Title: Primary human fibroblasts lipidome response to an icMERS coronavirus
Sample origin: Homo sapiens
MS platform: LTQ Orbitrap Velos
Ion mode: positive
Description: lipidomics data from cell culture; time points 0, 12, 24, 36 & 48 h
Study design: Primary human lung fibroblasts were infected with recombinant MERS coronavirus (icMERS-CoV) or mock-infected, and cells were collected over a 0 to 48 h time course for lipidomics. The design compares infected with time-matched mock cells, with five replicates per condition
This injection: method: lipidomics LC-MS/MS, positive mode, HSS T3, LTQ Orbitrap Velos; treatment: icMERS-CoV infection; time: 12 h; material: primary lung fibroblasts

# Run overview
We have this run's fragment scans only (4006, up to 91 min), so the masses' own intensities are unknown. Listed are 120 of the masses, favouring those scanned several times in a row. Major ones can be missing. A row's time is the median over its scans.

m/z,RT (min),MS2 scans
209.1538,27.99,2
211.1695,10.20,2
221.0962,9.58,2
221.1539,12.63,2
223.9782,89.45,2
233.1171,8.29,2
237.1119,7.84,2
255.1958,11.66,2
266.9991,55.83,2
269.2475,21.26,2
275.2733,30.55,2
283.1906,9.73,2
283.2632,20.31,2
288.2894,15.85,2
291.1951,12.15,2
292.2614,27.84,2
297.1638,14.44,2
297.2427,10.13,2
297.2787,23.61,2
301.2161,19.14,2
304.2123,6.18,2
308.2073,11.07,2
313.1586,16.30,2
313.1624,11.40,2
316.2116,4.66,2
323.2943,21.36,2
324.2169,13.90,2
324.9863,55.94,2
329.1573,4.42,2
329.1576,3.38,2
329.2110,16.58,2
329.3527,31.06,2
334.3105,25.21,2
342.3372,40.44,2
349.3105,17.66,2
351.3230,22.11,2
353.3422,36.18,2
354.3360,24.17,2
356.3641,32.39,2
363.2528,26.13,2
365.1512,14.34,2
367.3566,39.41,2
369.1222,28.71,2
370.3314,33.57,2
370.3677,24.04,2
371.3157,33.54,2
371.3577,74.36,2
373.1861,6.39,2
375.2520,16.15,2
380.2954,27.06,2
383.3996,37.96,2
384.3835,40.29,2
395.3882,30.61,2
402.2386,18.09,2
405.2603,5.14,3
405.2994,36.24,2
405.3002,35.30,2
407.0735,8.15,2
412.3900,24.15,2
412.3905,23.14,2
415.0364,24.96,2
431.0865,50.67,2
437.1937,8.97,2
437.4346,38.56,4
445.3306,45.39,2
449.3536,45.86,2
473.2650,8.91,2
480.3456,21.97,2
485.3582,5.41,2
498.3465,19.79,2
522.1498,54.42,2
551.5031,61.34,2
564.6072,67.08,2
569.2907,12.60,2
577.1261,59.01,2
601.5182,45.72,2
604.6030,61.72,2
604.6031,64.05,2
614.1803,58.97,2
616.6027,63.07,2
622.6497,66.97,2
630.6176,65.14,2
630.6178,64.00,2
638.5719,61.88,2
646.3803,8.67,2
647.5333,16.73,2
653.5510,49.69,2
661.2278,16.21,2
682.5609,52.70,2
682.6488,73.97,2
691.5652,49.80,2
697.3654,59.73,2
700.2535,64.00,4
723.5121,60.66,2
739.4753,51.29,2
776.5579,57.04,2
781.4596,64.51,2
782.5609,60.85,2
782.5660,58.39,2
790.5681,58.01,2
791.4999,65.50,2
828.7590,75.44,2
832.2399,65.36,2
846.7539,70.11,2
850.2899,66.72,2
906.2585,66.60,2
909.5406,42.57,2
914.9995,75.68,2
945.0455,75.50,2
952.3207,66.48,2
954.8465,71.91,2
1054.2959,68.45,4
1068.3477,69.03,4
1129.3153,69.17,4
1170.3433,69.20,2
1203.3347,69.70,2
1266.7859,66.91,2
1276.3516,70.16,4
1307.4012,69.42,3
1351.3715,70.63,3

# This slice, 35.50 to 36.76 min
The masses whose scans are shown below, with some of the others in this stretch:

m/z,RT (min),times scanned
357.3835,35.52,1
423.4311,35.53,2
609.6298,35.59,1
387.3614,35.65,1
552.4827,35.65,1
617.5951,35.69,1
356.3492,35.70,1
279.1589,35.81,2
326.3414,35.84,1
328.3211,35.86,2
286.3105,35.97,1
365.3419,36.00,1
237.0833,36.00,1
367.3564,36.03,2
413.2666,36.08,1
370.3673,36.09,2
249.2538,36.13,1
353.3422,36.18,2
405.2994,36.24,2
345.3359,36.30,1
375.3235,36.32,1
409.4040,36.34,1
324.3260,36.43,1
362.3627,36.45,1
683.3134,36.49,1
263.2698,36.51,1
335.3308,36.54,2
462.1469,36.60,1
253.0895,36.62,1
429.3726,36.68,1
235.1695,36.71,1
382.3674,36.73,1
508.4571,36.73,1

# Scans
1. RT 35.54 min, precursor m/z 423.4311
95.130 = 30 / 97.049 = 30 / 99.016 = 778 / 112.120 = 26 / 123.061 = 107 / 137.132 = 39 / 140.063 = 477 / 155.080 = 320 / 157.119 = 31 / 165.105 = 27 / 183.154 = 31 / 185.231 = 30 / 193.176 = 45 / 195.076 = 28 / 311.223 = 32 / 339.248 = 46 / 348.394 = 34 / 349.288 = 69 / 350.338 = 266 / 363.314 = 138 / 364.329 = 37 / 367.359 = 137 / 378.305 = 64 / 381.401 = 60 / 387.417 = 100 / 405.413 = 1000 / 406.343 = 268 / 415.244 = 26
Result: Ion formula probably C27H55N2O+. This scan alone may not settle the call. Much of the strong signal is not assigned to this ion.

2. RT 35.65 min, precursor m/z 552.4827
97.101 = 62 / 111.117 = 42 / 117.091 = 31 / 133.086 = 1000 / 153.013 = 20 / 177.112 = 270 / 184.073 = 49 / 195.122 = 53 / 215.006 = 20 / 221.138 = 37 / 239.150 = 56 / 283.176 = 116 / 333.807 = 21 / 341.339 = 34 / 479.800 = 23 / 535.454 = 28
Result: Tentatively CCCCCCCCCCCCCCCCCCOCCOCCOCCOCCOCCOCCO or a related isomer (C30H62O7, [M+NH4]+). Confidence 0.52. Class: Organooxygen compounds.
Peaks:
- 97.101 C7H13+
- 111.117 C8H15+
- 195.122 C8H19O5+
- 239.150 C10H23O6+
- 283.176 C12H27O7+
Structure candidates for C30H62O7 [M+NH4]+, most likely first:
- CCCCCCCCCCCCCCCCCCOCCOCCOCCOCCOCCOCCO, p=34%
- something else, p=66%

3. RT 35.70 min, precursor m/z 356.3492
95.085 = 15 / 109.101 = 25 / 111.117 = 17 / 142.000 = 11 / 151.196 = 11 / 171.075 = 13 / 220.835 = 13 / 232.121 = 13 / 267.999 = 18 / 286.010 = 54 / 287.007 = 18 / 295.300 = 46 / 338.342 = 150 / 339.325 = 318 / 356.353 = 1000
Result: Fragments with one fitting formula: 111.117 C8H15+, 109.101 C8H13+. No confident formula. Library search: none.

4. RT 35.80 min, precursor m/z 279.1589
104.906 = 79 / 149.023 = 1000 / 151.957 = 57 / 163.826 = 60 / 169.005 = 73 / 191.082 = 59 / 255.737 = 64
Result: Likely formula C16H22O4 ([M+H]+, ion C16H23O4+). Confidence 0.95. Class: Benzene and substituted derivatives.
Peaks:
- 149.023 C8H5O3+ (loss of C8H18O)

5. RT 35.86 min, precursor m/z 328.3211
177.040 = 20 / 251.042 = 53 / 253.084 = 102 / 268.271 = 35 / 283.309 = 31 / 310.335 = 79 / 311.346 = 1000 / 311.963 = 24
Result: Composition C20H42NO2+; not identified further. Much of the strong signal is not assigned to this ion.

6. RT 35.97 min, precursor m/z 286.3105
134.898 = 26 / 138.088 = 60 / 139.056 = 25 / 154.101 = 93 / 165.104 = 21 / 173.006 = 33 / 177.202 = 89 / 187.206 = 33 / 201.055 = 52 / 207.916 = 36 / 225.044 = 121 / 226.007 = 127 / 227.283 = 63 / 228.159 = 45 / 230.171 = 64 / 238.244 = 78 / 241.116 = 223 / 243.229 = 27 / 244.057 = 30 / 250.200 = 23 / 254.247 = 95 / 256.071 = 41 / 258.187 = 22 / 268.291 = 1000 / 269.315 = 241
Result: Ion formula probably C18H40NO+. Much of the strong signal is not assigned to this ion.

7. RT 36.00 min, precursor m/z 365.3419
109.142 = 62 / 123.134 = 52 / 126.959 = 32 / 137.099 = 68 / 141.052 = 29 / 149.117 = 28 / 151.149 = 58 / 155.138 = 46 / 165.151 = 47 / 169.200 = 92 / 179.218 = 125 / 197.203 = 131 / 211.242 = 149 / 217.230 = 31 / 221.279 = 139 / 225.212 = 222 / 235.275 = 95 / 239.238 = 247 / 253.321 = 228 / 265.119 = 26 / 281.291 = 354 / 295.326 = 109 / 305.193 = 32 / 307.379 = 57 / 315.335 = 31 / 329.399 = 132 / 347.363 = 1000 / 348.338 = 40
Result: Ion formula probably C24H45O2+. This scan alone may not settle the call. Much of the strong signal is not assigned to this ion.

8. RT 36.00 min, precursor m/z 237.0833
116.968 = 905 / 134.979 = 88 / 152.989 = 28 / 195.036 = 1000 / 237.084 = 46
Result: Likely inorganic or metal-containing ion. Confidence 0.93.

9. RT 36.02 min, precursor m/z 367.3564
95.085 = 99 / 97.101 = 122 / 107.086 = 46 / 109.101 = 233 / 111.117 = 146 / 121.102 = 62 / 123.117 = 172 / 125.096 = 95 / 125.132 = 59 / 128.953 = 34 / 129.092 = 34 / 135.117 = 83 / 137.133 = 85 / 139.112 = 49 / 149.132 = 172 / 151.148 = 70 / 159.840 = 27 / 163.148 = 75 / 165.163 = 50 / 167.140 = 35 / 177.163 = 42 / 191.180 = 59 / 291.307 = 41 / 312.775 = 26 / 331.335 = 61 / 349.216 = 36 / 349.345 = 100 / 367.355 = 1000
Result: Ion C24H47O2+; neutral C24H46O2, RDBE 2; structure open.
Peaks:
- 95.085 C7H11+
- 97.101 C7H13+
- 107.086 C8H11+
- 109.101 C8H13+
- 111.117 C8H15+
- 121.102 C9H13+
- 123.117 C9H15+
- 125.096 C8H13O+
- 125.132 C9H17+
- 135.117 C10H15+
- 137.133 C10H17+
- 139.112 C9H15O+
- 149.132 C11H17+
- 151.148 C11H19+
- 163.148 C12H19+
- 165.163 C12H21+
- 177.163 C13H21+
- 191.180 C14H23+
- 331.335 C24H43+ (loss of 2 H2O)
- 349.345 C24H45O+ (loss of H2O)
- 367.355 C24H47O2+ (precursor)

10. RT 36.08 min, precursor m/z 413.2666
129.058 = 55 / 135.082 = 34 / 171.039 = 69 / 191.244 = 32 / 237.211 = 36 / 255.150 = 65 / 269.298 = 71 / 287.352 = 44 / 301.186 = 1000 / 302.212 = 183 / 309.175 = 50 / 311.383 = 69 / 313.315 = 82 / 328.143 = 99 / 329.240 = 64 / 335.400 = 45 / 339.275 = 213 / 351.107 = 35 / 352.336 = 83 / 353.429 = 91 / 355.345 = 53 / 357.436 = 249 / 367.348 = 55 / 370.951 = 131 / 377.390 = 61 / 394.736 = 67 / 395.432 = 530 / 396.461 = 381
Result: Ion formula probably C24H38NaO4+. This scan alone may not settle the call.

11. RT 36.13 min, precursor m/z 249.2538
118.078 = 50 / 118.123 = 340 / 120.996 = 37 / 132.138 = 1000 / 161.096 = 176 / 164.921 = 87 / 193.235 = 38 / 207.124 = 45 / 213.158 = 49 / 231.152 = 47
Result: Fragments with one fitting formula: 132.138 C7H18NO+, 118.123 C6H16NO+. No confident formula. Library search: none.

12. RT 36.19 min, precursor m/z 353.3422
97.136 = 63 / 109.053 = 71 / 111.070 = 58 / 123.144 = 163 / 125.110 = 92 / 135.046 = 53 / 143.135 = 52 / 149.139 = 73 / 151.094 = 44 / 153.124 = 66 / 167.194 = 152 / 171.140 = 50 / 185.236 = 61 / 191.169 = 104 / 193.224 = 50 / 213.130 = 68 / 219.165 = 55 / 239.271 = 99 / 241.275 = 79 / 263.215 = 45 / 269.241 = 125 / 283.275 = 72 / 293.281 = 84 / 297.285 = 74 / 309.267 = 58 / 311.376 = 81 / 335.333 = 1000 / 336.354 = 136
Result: Ion formula probably C23H45O2+. This scan alone may not settle the call.

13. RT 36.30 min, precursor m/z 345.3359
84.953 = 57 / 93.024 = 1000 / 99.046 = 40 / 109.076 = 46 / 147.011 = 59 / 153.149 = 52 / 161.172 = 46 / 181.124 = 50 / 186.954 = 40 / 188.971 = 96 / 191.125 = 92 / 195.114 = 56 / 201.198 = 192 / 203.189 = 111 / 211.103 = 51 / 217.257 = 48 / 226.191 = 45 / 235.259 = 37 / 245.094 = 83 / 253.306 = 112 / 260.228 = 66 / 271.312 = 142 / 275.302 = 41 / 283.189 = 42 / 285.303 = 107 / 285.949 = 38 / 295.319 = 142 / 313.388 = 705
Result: Ion formula probably C21H45O3+. Much of the strong signal is not assigned to this ion.

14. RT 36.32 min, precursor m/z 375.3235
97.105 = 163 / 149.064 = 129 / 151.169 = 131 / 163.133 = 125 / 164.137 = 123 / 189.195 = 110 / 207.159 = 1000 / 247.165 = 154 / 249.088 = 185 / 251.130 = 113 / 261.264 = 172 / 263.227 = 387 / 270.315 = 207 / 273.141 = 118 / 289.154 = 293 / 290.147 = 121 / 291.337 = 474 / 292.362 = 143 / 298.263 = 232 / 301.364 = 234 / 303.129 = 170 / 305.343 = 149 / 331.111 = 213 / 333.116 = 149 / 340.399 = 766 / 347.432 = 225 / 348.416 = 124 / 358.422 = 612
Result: Ion formula probably C23H44NaO2+. Another ion of the same compound would help confirm this. Much of the strong signal is not assigned to this ion.

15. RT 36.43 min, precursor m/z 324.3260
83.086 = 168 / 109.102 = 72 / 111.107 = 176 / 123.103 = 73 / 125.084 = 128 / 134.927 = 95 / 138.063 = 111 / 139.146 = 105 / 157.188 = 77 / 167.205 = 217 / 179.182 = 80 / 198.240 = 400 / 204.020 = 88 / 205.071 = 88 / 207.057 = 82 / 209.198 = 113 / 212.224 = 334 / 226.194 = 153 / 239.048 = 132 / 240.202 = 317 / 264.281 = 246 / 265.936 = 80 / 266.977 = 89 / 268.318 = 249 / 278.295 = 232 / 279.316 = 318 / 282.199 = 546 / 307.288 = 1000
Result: Ion formula probably C21H42NO+.

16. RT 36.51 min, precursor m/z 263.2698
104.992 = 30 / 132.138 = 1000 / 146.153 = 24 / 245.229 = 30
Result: Ion formula probably C14H35N2O2+. Confidence 0.74.
Peaks:
- 132.138 C7H18NO+ (loss of C7H17NO)

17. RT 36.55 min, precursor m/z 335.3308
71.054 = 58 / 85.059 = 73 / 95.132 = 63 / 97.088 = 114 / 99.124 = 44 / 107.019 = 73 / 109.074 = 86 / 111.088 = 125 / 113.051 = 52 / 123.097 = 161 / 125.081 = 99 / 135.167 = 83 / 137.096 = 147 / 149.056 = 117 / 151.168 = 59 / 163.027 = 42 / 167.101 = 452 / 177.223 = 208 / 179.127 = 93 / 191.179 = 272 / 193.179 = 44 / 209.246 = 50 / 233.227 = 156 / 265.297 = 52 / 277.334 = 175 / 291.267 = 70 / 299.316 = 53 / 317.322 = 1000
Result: Likely formula C23H42O ([M+H]+, ion C23H43O+).

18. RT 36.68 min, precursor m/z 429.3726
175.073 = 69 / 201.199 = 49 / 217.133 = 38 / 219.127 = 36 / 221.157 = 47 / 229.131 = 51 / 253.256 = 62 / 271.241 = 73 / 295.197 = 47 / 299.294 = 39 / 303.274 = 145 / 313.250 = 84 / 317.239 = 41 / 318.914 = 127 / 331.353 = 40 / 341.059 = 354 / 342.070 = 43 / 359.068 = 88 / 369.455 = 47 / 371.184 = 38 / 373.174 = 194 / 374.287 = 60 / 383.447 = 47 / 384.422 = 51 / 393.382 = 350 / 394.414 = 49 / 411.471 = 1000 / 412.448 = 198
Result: Ion formula probably C29H49O2+. Much of the strong signal is not assigned to this ion.

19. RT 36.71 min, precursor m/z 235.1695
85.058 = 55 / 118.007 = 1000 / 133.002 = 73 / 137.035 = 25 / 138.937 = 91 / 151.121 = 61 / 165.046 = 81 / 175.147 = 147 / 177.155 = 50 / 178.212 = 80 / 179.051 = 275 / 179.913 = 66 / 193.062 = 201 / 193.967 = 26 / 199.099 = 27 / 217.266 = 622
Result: Ion formula probably C15H23O2+. This scan alone may not settle the call. Much of the strong signal is not assigned to this ion.

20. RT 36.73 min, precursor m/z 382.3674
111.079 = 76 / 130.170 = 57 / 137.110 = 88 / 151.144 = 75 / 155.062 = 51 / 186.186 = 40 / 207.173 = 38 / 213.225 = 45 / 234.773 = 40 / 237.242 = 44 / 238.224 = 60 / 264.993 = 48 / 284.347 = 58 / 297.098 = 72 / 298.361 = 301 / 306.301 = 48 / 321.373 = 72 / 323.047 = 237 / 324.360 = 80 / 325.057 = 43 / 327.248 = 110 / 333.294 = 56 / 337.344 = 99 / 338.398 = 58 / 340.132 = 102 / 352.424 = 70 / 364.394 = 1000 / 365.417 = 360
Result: Composition C24H48NO2+; not identified further. This scan alone may not settle the call. Much of the strong signal is not assigned to this ion.

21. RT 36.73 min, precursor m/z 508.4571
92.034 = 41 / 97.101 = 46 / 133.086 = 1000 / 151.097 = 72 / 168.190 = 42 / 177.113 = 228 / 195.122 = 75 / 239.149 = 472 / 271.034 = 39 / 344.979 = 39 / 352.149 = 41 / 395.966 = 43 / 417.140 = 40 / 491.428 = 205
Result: Tentatively 2-[2-[2-[2-(2-octadecoxyethoxy)ethoxy]ethoxy]ethoxy]ethanol, CCCCCCCCCCCCCCCCCCOCCOCCOCCOCCOCCO or a related isomer (C28H58O6, [M+NH4]+). Confidence 0.52. Class: Organooxygen compounds.
Peaks:
- 97.101 C7H13+
- 151.097 C6H15O4+
- 195.122 C8H19O5+
- 239.149 C10H23O6+
- 491.428 C28H59O6+ (loss of NH3)
Structure candidates for C28H58O6 [M+NH4]+, most likely first:
- 2-[2-[2-[2-(2-octadecoxyethoxy)ethoxy]ethoxy]ethoxy]ethanol, CCCCCCCCCCCCCCCCCCOCCOCCOCCOCCOCCO, p=31%
- CCCCCCCCCCCCCCCCCCC(O)COCCOCCOCCOCCO, p=3%
- something else, p=66%

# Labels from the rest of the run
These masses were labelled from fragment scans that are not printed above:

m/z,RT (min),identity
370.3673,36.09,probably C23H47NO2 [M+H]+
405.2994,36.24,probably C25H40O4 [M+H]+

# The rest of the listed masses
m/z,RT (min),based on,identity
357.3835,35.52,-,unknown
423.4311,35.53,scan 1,tentatively C27H55N2O+ (the spectrum may be mixed)
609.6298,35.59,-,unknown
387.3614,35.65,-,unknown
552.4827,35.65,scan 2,"tentatively CCCCCCCCCCCCCCCCCCOCCOCCOCCOCCOCCOCCO or an isomer, C30H62O7 [M+NH4]+, usually a lab contaminant"
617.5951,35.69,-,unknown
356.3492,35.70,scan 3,unknown
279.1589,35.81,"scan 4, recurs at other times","probably C16H22O4 [M+H]+ (perhaps background, or a peak's tail)"
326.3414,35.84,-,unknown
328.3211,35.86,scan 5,probably C20H42NO2+ (the spectrum may be mixed)
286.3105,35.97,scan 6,tentatively C18H40NO+ (the spectrum may be mixed)
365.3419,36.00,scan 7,tentatively C24H45O2+ (the spectrum may be mixed)
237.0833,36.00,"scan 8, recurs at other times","probably an inorganic or metal-containing ion (perhaps background, or a peak's tail)"
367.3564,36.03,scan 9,C24H47O2+
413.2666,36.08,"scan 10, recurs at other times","tentatively C24H38NaO4+ (perhaps background, or a peak's tail)"
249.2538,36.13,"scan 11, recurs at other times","unknown (perhaps background, or a peak's tail)"
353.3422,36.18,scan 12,tentatively C23H45O2+
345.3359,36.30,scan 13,tentatively C21H45O3+ (the spectrum may be mixed)
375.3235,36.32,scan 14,tentatively C23H44NaO2+ (the spectrum may be mixed)
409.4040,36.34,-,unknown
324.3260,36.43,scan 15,tentatively C21H42NO+
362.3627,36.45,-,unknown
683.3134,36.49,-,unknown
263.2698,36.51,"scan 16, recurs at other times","tentatively C14H35N2O2+ (perhaps background, or a peak's tail)"
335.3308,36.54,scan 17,probably C23H42O [M+H]+
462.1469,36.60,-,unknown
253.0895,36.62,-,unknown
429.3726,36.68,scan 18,tentatively C29H49O2+ (the spectrum may be mixed)
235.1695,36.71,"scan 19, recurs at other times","tentatively C15H23O2+ (the spectrum may be mixed) (perhaps background, or a peak's tail)"
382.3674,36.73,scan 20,probably C24H48NO2+ (the spectrum may be mixed)
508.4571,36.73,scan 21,"tentatively 2-[2-[2-[2-(2-octadecoxyethoxy)ethoxy]ethoxy]ethoxy]ethanol or an isomer, C28H58O6 [M+NH4]+, usually a lab contaminant"